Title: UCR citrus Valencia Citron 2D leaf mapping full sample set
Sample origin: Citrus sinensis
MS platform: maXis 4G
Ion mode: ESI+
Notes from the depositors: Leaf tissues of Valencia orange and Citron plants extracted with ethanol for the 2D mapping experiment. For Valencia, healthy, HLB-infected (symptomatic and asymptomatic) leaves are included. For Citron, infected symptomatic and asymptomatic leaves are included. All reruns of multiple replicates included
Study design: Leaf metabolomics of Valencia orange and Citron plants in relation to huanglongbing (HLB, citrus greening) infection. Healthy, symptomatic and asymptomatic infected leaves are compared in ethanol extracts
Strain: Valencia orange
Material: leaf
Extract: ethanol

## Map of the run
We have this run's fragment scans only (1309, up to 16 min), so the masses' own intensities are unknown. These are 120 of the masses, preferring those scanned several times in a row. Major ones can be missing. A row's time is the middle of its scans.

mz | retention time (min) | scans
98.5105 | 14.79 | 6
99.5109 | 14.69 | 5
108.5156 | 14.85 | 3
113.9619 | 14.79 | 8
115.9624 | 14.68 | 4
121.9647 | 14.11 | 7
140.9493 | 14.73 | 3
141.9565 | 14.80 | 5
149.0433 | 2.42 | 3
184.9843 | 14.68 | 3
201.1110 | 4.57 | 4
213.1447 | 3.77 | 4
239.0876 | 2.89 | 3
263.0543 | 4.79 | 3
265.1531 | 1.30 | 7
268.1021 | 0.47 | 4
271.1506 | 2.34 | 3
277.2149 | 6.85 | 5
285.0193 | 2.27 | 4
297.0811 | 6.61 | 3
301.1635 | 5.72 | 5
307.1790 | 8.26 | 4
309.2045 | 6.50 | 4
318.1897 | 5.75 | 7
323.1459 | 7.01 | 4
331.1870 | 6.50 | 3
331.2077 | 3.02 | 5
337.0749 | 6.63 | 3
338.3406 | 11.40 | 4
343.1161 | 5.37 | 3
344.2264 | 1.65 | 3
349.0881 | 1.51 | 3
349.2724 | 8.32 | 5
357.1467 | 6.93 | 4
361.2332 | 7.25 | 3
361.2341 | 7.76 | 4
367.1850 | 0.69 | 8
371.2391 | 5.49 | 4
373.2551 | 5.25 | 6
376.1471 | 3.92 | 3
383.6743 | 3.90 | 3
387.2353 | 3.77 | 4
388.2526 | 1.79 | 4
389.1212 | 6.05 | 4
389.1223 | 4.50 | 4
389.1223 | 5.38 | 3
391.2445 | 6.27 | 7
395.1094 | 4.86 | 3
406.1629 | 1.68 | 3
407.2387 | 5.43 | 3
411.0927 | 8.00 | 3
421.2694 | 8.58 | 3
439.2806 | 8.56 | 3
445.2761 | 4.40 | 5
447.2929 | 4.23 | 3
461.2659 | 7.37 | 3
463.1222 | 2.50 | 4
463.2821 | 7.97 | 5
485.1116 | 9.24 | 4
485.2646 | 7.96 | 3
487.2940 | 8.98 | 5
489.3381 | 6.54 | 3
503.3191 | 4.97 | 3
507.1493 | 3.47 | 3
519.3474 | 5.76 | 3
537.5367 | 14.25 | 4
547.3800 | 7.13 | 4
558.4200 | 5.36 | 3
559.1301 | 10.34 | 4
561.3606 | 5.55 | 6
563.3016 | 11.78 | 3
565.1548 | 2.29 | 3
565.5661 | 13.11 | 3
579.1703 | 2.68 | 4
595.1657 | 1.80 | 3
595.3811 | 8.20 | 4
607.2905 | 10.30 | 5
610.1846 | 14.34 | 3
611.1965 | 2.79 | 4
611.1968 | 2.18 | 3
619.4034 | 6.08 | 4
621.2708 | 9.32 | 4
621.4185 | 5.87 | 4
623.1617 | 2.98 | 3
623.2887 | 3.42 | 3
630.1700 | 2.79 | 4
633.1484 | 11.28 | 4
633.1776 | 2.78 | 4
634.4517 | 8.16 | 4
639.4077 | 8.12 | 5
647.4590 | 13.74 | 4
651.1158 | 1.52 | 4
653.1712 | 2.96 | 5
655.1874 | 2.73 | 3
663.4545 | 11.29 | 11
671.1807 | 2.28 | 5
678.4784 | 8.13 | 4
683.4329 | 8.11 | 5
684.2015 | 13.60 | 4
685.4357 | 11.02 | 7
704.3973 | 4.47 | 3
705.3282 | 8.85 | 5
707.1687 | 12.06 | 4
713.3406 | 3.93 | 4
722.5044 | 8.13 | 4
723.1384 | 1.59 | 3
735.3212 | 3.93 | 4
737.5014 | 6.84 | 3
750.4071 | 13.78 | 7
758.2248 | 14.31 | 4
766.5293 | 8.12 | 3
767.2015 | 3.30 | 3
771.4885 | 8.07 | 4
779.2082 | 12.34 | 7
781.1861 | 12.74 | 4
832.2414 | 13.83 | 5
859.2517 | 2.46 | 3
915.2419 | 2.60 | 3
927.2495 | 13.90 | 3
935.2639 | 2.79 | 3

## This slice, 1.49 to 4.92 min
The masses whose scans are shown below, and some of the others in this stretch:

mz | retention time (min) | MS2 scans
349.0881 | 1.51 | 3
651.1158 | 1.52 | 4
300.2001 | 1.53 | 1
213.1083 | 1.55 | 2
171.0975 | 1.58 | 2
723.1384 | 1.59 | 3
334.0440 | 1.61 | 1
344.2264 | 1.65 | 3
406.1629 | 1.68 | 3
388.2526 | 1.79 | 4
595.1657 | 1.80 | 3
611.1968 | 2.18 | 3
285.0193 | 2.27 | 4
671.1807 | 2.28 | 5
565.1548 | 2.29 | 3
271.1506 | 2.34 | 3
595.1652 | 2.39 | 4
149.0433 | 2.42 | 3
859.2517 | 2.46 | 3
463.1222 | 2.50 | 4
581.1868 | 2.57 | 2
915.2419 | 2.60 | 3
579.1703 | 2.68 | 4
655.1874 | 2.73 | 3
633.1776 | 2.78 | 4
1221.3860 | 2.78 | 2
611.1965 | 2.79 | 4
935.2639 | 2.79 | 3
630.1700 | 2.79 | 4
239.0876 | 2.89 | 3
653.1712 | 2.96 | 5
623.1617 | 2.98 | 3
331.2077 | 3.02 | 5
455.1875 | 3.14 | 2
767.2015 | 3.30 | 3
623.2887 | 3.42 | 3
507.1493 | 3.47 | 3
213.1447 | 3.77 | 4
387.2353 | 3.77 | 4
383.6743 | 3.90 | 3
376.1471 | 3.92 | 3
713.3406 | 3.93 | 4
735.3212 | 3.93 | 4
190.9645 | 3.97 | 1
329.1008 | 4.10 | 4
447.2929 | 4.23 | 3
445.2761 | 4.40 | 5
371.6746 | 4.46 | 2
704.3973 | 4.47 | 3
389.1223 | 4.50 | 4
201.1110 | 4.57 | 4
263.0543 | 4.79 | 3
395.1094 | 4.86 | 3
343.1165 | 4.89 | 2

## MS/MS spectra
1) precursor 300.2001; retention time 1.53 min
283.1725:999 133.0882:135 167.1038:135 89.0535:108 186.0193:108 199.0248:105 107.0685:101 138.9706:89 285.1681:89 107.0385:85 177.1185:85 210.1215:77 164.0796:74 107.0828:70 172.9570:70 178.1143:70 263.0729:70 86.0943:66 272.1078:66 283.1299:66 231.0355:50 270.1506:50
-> Likely Hexaethylene glycol, OCCOCCOCCOCCOCCOCCO (C12H26O7, [M+NH4]+). Estimated probability 0.87. Likely class: Organooxygen compounds. A better scan would help confirm this.
Peaks: 283.1725 C12H27O7+ loss of NH3
Candidates for C12H26O7 [M+NH4]+, with the chance of each: Hexaethylene glycol, OCCOCCOCCOCCOCCOCCO 0.87 | something else 0.13

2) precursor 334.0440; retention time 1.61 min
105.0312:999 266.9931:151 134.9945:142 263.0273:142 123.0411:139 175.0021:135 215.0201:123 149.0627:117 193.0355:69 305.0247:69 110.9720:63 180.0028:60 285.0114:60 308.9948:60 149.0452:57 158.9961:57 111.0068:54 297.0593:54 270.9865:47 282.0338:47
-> Tentative formulas, best first: C10H13N3O8P+ 0.30. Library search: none.

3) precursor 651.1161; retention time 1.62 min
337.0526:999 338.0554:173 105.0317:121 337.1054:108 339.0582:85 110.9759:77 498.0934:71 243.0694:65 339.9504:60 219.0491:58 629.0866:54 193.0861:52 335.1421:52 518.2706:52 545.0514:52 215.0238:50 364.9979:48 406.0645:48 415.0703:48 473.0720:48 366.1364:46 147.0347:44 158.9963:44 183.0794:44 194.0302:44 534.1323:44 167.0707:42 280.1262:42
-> Best ion formula, uncertain: C26H28NaO18+. Estimated probability 0.55.
Peaks: 105.0317 C5H6NaO+ | 167.0707 C9H11O3+ | 183.0794 C13H11O+ | 193.0861 C11H13O3+ | 219.0491 C8H11O7+ | 243.0694 C7H15O9+

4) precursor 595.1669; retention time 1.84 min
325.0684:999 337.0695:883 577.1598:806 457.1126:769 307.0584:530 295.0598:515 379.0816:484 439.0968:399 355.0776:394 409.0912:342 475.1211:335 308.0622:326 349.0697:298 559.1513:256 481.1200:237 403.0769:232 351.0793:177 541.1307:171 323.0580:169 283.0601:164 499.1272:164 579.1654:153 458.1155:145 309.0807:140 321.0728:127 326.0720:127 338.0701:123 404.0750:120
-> The ion is C27H31O15+. Estimated probability 1.00.
Peaks: 283.0601 C16H11O5+ | 295.0598 C17H11O5+ | 307.0584 C18H11O5+ | 309.0807 C11H17O10+ | 321.0728 C19H13O5+ | 323.0580 C11H15O11+ | 325.0684 C18H13O6+ | 337.0695 C19H13O6+ | 355.0776 C19H15O7+ | 457.1126 C23H21O10+ | 475.1211 C23H23O11+ | 481.1200 C18H25O15+ | 541.1307 C27H25O12+ loss of 3 H2O

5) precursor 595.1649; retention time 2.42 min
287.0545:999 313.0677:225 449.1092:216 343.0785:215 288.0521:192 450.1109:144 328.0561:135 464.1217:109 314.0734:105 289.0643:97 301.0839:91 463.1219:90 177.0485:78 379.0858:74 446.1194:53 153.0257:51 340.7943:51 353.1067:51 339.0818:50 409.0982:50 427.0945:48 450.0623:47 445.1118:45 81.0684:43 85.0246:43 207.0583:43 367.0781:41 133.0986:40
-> The ion is C27H31O15+. Estimated probability 1.00.
Peaks: 81.0684 C6H9+ | 287.0545 C15H11O6+ | 301.0839 C20H13O3+ | 313.0677 C17H13O6+ | 343.0785 C18H15O7+ | 353.1067 C13H21O11+ | 367.0781 C20H15O7+ | 379.0858 C14H19O12+ | 409.0982 C15H21O13+ | 445.1118 C22H21O10+ | 449.1092 C21H21O11+ | 463.1219 C22H23O11+

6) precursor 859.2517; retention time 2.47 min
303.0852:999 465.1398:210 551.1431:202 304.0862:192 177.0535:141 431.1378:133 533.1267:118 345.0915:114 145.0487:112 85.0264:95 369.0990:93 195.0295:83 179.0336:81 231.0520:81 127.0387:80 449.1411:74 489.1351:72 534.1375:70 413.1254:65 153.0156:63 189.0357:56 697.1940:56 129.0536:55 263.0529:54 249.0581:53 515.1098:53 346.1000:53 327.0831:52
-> Ion C37H47O23+, likely [M+H]+ of C37H46O23; structure open. Estimated probability 0.90. Likely class: Flavonoids.
Peaks: 127.0387 C6H7O3+ | 129.0536 C6H9O3+ | 145.0487 C6H9O4+ | 177.0535 C10H9O3+ | 179.0336 C9H7O4+ | 195.0295 C9H7O5+ | 249.0581 C9H13O8+ | 263.0529 C13H11O6+ | 303.0852 C16H15O6+ | 327.0831 C18H15O6+ | 345.0915 C25H13O2+ | 431.1378 C15H27O14+ | 449.1411 C22H25O10+ | 489.1351 C24H25O11+ | 515.1098 C14H27O20+ | 533.1267 C25H25O13+ | 551.1431 C18H31O19+ | 697.1940 C31H37O18+

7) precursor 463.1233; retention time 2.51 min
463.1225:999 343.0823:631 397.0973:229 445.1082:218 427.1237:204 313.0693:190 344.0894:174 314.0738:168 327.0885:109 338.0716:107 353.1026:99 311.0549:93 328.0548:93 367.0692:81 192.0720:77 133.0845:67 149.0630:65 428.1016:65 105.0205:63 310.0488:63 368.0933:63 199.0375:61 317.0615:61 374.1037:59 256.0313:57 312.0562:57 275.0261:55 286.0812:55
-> The ion is C22H23O11+. Estimated probability 0.98.
Peaks: 133.0845 C6H13O3+ | 199.0375 C12H7O3+ | 311.0549 C17H11O6+ | 313.0693 C17H13O6+ | 343.0823 C18H15O7+ | 353.1026 C20H17O6+ | 445.1082 C22H21O10+ loss of H2O | 463.1225 precursor

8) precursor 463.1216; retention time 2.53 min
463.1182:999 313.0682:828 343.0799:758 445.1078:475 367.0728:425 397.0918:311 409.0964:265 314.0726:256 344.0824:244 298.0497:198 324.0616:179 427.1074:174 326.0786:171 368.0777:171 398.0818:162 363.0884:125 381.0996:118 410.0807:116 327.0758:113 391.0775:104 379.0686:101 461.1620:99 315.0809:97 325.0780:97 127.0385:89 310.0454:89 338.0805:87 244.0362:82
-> The ion is C22H23O11+. Estimated probability 0.94. Likely class: Flavonoids.
Peaks: 127.0385 C6H7O3+ | 313.0682 C17H13O6+ | 325.0780 C11H17O11+ | 343.0799 C18H15O7+ | 391.0775 C22H15O7+ | 397.0918 C21H17O8+ | 445.1078 C22H21O10+ loss of H2O | 463.1182 precursor

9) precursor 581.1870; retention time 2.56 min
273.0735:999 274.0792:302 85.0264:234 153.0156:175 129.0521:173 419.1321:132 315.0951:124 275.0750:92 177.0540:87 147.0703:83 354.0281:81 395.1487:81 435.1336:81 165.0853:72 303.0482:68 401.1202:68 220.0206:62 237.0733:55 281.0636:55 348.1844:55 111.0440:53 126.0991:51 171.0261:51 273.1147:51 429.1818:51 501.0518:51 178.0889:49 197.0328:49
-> The ion is C27H33O14+. Estimated probability 1.00. Likely class: Flavonoids.
Peaks: 111.0440 C6H7O2+ | 177.0540 C10H9O3+ | 237.0733 C12H13O5+ | 273.0735 C15H13O5+ | 275.0750 C11H15O8+ | 281.0636 C13H13O7+ | 303.0482 C15H11O7+ | 395.1487 C23H23O6+ | 401.1202 C21H21O8+ | 419.1321 C21H23O9+
Candidates for C27H32O14 [M+H]+, with the chance of each: Naringenin-7-O-rutinoside, CC1OC(OCC2OC(Oc3cc(O)c4c(c3)OC(c3ccc(O)cc3)CC4=O)C(O)C(O)C2O)C(O)C(O)C1O 0.08 | CC1OC(OC2C(CO)OC(Oc3cc(O)c4c(c3)OC(c3ccc(O)cc3)CC4=O)C(O)C2O)C(O)C(O)C1O (in silico) 0.03 | something else 0.89

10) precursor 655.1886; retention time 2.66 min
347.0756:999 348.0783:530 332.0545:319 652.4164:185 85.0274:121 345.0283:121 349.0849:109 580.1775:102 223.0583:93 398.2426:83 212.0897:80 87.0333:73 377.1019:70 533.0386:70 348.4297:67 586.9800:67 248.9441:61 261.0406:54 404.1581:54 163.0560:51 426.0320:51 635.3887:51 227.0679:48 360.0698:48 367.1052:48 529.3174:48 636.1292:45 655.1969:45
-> The ion is C29H35O17+. Estimated probability 0.99. Likely class: Flavonoids.
Peaks: 85.0274 C4H5O2+ | 223.0583 C11H11O5+ | 227.0679 C14H11O3+ | 261.0406 C13H9O6+ | 345.0283 C9H13O14+ | 347.0756 C17H15O8+ | 349.0849 C24H13O3+ | 367.1052 C10H23O14+

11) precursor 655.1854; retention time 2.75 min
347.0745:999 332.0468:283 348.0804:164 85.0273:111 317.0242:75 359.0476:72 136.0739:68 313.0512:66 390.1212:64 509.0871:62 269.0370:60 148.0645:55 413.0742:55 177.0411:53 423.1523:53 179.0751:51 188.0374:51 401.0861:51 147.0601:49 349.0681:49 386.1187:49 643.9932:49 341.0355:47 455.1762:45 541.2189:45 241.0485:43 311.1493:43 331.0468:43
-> The ion is C29H35O17+. Estimated probability 0.99. Likely class: Flavonoids.
Peaks: 85.0273 C4H5O2+ | 241.0485 C14H9O4+ | 311.1493 C16H23O6+ | 347.0745 C17H15O8+ | 349.0681 C20H13O6+ | 401.0861 C20H17O9+ | 413.0742 C10H21O17+ | 509.0871 C22H21O14+

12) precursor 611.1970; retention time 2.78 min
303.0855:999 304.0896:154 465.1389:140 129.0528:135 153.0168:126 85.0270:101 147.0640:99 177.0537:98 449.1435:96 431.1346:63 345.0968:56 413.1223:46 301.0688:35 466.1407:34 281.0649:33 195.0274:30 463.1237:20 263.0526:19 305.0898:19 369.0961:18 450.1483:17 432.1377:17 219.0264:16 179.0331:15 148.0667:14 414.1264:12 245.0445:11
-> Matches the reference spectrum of Hesperidin. Formula C28H34O15, ion [M+H]+, structure c1(OC2OC(COC3OC(C)C(O)C(O)C3O)C(O)C(O)C2O)cc(O)c2c(c1)OC(c1ccc(OC)c(O)c1)CC2=O. The spectrum does not separate it from 7-[(2-O-alpha-L-Rhamnopyranosyl-beta-D-glucopyranosyl)oxy]-4',5-dihydroxy-3'-methoxyflavanone (COc1cc(C2CC(=O)c3c(O)cc(OC4OC(CO)C(O)C(O)C4OC4OC(C)C(O)C(O)C4O)cc3O2)ccc1O). (Phenylpropanoids and polyketides > Flavonoids).
Peaks: 85.0270 C4H5O2+ | 147.0640 C6H11O4+ | 153.0168 C7H5O4+ | 177.0537 C10H9O3+ | 179.0331 C9H7O4+ | 195.0274 C9H7O5+ | 219.0264 C11H7O5+ | 245.0445 C13H9O5+ | 263.0526 C13H11O6+ | 303.0855 C16H15O6+ | 345.0968 C18H17O7+ | 369.0961 C20H17O7+ | 413.1223 C22H21O8+ | 431.1346 C22H23O9+ | 449.1435 C22H25O10+ | 465.1389 C22H25O11+

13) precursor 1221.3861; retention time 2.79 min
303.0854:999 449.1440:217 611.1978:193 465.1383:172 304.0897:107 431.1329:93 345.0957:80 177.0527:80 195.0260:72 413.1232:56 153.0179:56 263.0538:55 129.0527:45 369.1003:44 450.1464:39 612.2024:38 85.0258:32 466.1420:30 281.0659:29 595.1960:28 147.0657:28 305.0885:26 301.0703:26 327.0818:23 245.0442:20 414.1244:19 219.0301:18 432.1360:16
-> Elutes with scan 12, and the two masses fit one molecule, C28H34O15, as [M+H]+ there and [2M+H]+ here. So this ion is probably C56H69O30+.
Peaks: 153.0179 C7H5O4+ | 177.0527 C10H9O3+ | 263.0538 C13H11O6+ | 303.0854 C16H15O6+ | 345.0957 C18H17O7+ | 369.1003 C13H21O12+ | 413.1232 C22H21O8+ | 431.1329 C22H23O9+ | 449.1440 C22H25O10+ | 465.1383 C22H25O11+

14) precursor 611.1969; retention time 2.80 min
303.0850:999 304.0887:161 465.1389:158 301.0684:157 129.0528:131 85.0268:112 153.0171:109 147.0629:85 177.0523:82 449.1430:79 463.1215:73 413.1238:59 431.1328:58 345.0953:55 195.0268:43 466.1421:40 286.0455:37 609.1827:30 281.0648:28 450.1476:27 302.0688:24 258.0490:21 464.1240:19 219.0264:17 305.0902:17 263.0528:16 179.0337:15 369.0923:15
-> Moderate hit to Hesperidin, COc1ccc(C2CC(=O)c3c(O)cc(OC4OC(COC5OC(C)C(O)C(O)C5O)C(O)C(O)C4O)cc3O2)cc1O; C28H34O15 as [M+H]+. The formula is firmer than the structure. Ambiguous: Neohesperidin (COc1ccc(C2CC(=O)c3c(O)cc(OC4OC(CO)C(O)C(O)C4OC4OC(C)C(O)C(O)C4O)cc3O2)cc1O) fits too. (Phenylpropanoids and polyketides / Flavonoids).
Peaks: 85.0268 C4H5O2+ | 153.0171 C7H5O4+ | 179.0337 C9H7O4+ | 195.0268 C9H7O5+ | 219.0264 C11H7O5+ | 263.0528 C13H11O6+ | 303.0850 C16H15O6+ | 345.0953 C18H17O7+ | 413.1238 C22H21O8+ | 431.1328 C22H23O9+ | 449.1430 C22H25O10+ | 465.1389 C22H25O11+

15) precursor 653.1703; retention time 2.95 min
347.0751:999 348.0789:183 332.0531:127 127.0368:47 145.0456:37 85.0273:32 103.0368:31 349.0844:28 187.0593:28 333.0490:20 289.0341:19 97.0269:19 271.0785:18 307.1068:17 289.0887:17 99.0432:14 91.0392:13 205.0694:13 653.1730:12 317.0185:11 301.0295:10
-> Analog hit: Spinacetin 3-gentiobioside | COc1cc(-c2oc3cc(O)c(OC)c(O)c3c(=O)c2OC2OC(COC3OC(CO)C(O)C(O)C3O)C(O)C(O)C2O)ccc1O | [M+H]+ | delta -18.0106 | -H2O. That gives C29H33O17+. Probably water lost: an anhydro form, or an in-source dehydration ion of the same compound; the site is not known. The formula is firmer than the structure.
Peaks: 85.0273 C4H5O2+ | 91.0392 C3H7O3+ | 97.0269 C5H5O2+ | 289.0341 C14H9O7+ | 347.0751 C17H15O8+ | 653.1730 precursor

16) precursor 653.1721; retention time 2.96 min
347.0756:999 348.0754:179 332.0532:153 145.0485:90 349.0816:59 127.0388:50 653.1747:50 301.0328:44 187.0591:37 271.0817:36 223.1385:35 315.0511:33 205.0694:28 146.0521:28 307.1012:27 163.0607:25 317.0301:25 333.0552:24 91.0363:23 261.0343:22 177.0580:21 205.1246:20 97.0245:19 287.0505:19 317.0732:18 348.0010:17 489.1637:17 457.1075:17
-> The ion is C29H33O17+. Estimated probability 1.00.
Peaks: 127.0388 C6H7O3+ | 145.0485 C6H9O4+ | 301.0328 C15H9O7+ | 347.0756 C17H15O8+ | 653.1747 precursor

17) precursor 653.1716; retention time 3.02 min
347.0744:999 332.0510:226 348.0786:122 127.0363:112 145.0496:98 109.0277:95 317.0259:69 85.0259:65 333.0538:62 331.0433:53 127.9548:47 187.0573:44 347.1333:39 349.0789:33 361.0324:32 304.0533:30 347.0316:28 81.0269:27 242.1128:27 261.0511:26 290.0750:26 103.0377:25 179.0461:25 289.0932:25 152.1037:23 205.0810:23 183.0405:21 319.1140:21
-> Level 3: related to the [M+H]+ ion of Spinacetin 3-gentiobioside, COc1cc(-c2oc3cc(O)c(OC)c(O)c3c(=O)c2OC2OC(COC3OC(CO)C(O)C(O)C3O)C(O)C(O)C2O)ccc1O, with -H2O (-18.0106 Da). Ion formula C29H33O17+. The formula is firmer than the structure.
Peaks: 109.0277 C6H5O2+ | 145.0496 C6H9O4+ | 317.0259 C15H9O8+ | 331.0433 C16H11O8+ | 347.0744 C17H15O8+

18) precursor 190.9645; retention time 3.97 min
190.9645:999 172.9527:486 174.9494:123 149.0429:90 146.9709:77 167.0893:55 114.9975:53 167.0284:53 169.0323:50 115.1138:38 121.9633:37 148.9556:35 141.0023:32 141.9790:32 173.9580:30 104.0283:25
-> Likely inorganic or metal-containing ion. A better scan would help confirm this. Estimated probability 0.78.

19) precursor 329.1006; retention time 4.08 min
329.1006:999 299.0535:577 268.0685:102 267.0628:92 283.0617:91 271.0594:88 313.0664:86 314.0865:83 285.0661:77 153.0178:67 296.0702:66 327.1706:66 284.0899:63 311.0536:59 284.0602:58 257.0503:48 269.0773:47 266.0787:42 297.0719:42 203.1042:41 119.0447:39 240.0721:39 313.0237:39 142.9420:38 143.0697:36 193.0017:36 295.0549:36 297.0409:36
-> Ion C18H17O6+, likely [M+H]+ of C18H16O6; structure open. Estimated probability 0.94.
Peaks: 143.0697 C7H11O3+ | 153.0178 C7H5O4+ | 267.0628 C16H11O4+ loss of C2H6O2 | 271.0594 C15H11O5+ loss of C3H6O | 283.0617 C16H11O5+ loss of C2H6O | 299.0535 C16H11O6+ loss of C2H6 | 329.1006 precursor
Candidates for C18H16O6 [M+H]+, with the chance of each: 4'-Hydroxy-5,6,7-trimethoxyflavone, COc1cc2oc(-c3ccc(O)cc3)cc(=O)c2c(OC)c1OC 0.34 | 2-(2-hydroxyphenyl)-5,6,7-trimethoxychromen-4-one, COc1cc2oc(-c3ccccc3O)cc(=O)c2c(OC)c1OC 0.04 | something else 0.62

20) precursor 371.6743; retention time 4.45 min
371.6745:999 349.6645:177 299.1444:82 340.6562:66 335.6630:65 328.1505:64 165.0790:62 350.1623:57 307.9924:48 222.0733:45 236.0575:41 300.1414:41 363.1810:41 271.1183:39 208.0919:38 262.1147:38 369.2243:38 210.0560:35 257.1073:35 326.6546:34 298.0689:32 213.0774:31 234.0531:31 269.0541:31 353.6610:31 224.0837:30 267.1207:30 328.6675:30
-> Precursor loses H2O to 353.6610, HNCO to 328.6675. Formula: undetermined. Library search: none.

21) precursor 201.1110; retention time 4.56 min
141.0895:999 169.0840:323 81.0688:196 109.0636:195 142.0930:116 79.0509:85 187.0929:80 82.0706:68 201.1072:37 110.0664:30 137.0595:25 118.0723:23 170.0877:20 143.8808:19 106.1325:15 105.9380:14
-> Ion C10H17O4+, likely [M+H]+ of C10H16O4; structure open. Estimated probability 0.98.
Peaks: 81.0688 C6H9+ | 109.0636 C7H9O+ loss of C3H8O3 | 141.0895 C8H13O2+ loss of C2H4O2 | 169.0840 C9H13O3+ loss of CH4O
Candidates for C10H16O4 [M+H]+, with the chance of each: dimethyl cyclohexanedicarboxylate, COC(=O)C1CCC(C(=O)OC)CC1 0.21 | dimethyl cyclohexane-1,1-dicarboxylate, COC(=O)C1(C(=O)OC)CCCCC1 0.08 | dimethyl (1R,2R)-cyclohexane-1,2-dicarboxylate, COC(=O)C1CCCCC1C(=O)OC 0.04 | dimethyl 3-methylcyclopentane-1,1-dicarboxylate, COC(=O)C1(C(=O)OC)CCC(C)C1 0.04 | something else 0.63

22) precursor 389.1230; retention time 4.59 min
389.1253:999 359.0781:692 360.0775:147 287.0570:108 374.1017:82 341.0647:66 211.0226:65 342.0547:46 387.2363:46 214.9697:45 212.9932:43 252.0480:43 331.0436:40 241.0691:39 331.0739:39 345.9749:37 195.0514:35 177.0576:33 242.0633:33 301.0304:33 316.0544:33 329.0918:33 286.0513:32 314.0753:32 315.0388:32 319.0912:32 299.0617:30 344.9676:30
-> Ion C20H21O8+, likely [M+H]+ of C20H20O8; structure open. Estimated probability 0.91. Likely class: Flavonoids.
Peaks: 211.0226 C9H7O6+ | 241.0691 C11H13O6+ | 331.0436 C16H11O8+ loss of C4H10 | 341.0647 C18H13O7+ | 359.0781 C18H15O8+ loss of C2H6 | 389.1253 precursor

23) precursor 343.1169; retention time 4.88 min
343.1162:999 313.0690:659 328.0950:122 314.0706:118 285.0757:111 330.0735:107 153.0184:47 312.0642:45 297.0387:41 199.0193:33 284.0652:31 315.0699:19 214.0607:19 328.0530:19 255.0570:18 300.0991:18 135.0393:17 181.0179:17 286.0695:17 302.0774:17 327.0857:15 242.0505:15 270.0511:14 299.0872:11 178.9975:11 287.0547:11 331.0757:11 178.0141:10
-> C19H18O6, [M+H]+: 6-Demethoxytangeretin or an isomer (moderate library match). COc1ccc(-c2cc(=O)c3c(OC)cc(OC)c(OC)c3o2)cc1. Class: Phenylpropanoids and polyketides / Flavonoids.
Peaks: 153.0184 C7H5O4+ | 285.0757 C16H13O5+ loss of C3H6O | 313.0690 C17H13O6+ loss of C2H6 | 327.0857 C18H15O6+ loss of CH4 | 343.1162 precursor

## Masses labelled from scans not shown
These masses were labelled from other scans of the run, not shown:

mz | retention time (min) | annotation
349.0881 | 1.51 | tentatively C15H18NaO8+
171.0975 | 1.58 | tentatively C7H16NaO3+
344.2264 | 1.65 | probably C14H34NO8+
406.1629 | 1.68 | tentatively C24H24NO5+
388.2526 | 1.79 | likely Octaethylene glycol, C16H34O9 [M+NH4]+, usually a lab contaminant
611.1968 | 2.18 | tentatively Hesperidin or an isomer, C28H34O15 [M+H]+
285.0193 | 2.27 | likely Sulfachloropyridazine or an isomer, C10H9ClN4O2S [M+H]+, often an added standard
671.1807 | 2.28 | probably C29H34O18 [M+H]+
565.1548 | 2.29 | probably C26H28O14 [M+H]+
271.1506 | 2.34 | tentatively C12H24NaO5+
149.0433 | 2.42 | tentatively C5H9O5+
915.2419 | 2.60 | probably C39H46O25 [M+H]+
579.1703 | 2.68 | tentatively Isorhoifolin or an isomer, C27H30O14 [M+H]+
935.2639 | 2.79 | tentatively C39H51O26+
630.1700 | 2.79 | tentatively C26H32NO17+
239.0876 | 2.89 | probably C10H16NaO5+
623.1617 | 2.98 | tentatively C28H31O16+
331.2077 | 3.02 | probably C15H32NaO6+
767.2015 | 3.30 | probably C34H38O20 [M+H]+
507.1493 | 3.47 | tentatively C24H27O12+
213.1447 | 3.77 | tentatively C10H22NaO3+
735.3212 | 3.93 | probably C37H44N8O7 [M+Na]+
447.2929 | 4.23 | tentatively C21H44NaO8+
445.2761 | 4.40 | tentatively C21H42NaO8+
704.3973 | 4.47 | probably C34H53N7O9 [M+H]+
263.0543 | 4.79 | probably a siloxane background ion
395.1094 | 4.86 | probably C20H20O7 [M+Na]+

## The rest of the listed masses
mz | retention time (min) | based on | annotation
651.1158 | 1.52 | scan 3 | tentatively C26H28NaO18+
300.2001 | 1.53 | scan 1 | likely Hexaethylene glycol, C12H26O7 [M+NH4]+, usually a lab contaminant
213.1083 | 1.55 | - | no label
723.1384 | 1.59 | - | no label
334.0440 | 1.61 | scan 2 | no label
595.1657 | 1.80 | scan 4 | C27H31O15+
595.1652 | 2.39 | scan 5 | C27H31O15+
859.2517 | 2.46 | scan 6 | probably C37H46O23 [M+H]+
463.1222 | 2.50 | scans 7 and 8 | C22H23O11+
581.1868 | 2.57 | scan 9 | C27H33O14+
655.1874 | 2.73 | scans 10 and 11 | C29H35O17+
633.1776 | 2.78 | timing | probably [M+Na]+ of the molecule that gives 611.1965 (putatively Hesperidin or an isomer)
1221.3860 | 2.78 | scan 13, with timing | probably [2M+H]+ of the molecule that gives 611.1965 (putatively Hesperidin or an isomer)
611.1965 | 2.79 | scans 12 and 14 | putatively Hesperidin or an isomer, C28H34O15 [M+H]+
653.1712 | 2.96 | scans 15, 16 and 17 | C29H33O17+
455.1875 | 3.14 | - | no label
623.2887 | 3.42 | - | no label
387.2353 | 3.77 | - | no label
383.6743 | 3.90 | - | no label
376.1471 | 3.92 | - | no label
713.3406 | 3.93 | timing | probably [M+H]+ of the molecule that gives 735.3212 (C37H44N8O7)
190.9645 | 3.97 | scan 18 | probably an inorganic or metal-containing ion
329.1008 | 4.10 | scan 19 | probably C18H16O6 [M+H]+
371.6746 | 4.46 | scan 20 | no label
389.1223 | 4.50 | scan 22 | probably C20H20O8 [M+H]+
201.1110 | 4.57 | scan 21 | probably C10H16O4 [M+H]+
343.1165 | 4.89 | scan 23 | tentatively 6-Demethoxytangeretin or an isomer, C19H18O6 [M+H]+

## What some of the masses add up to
- At 2.79 min, 3 masses probably come from one molecule, putatively Hesperidin or an isomer (C28H34O15): 611.1965 [M+H]+, 633.1776 [M+Na]+ and 1221.3860 [2M+H]+.
- At 3.93 min, 2 masses probably come from one molecule, C37H44N8O7: 735.3212 [M+Na]+ and 713.3406 [M+H]+.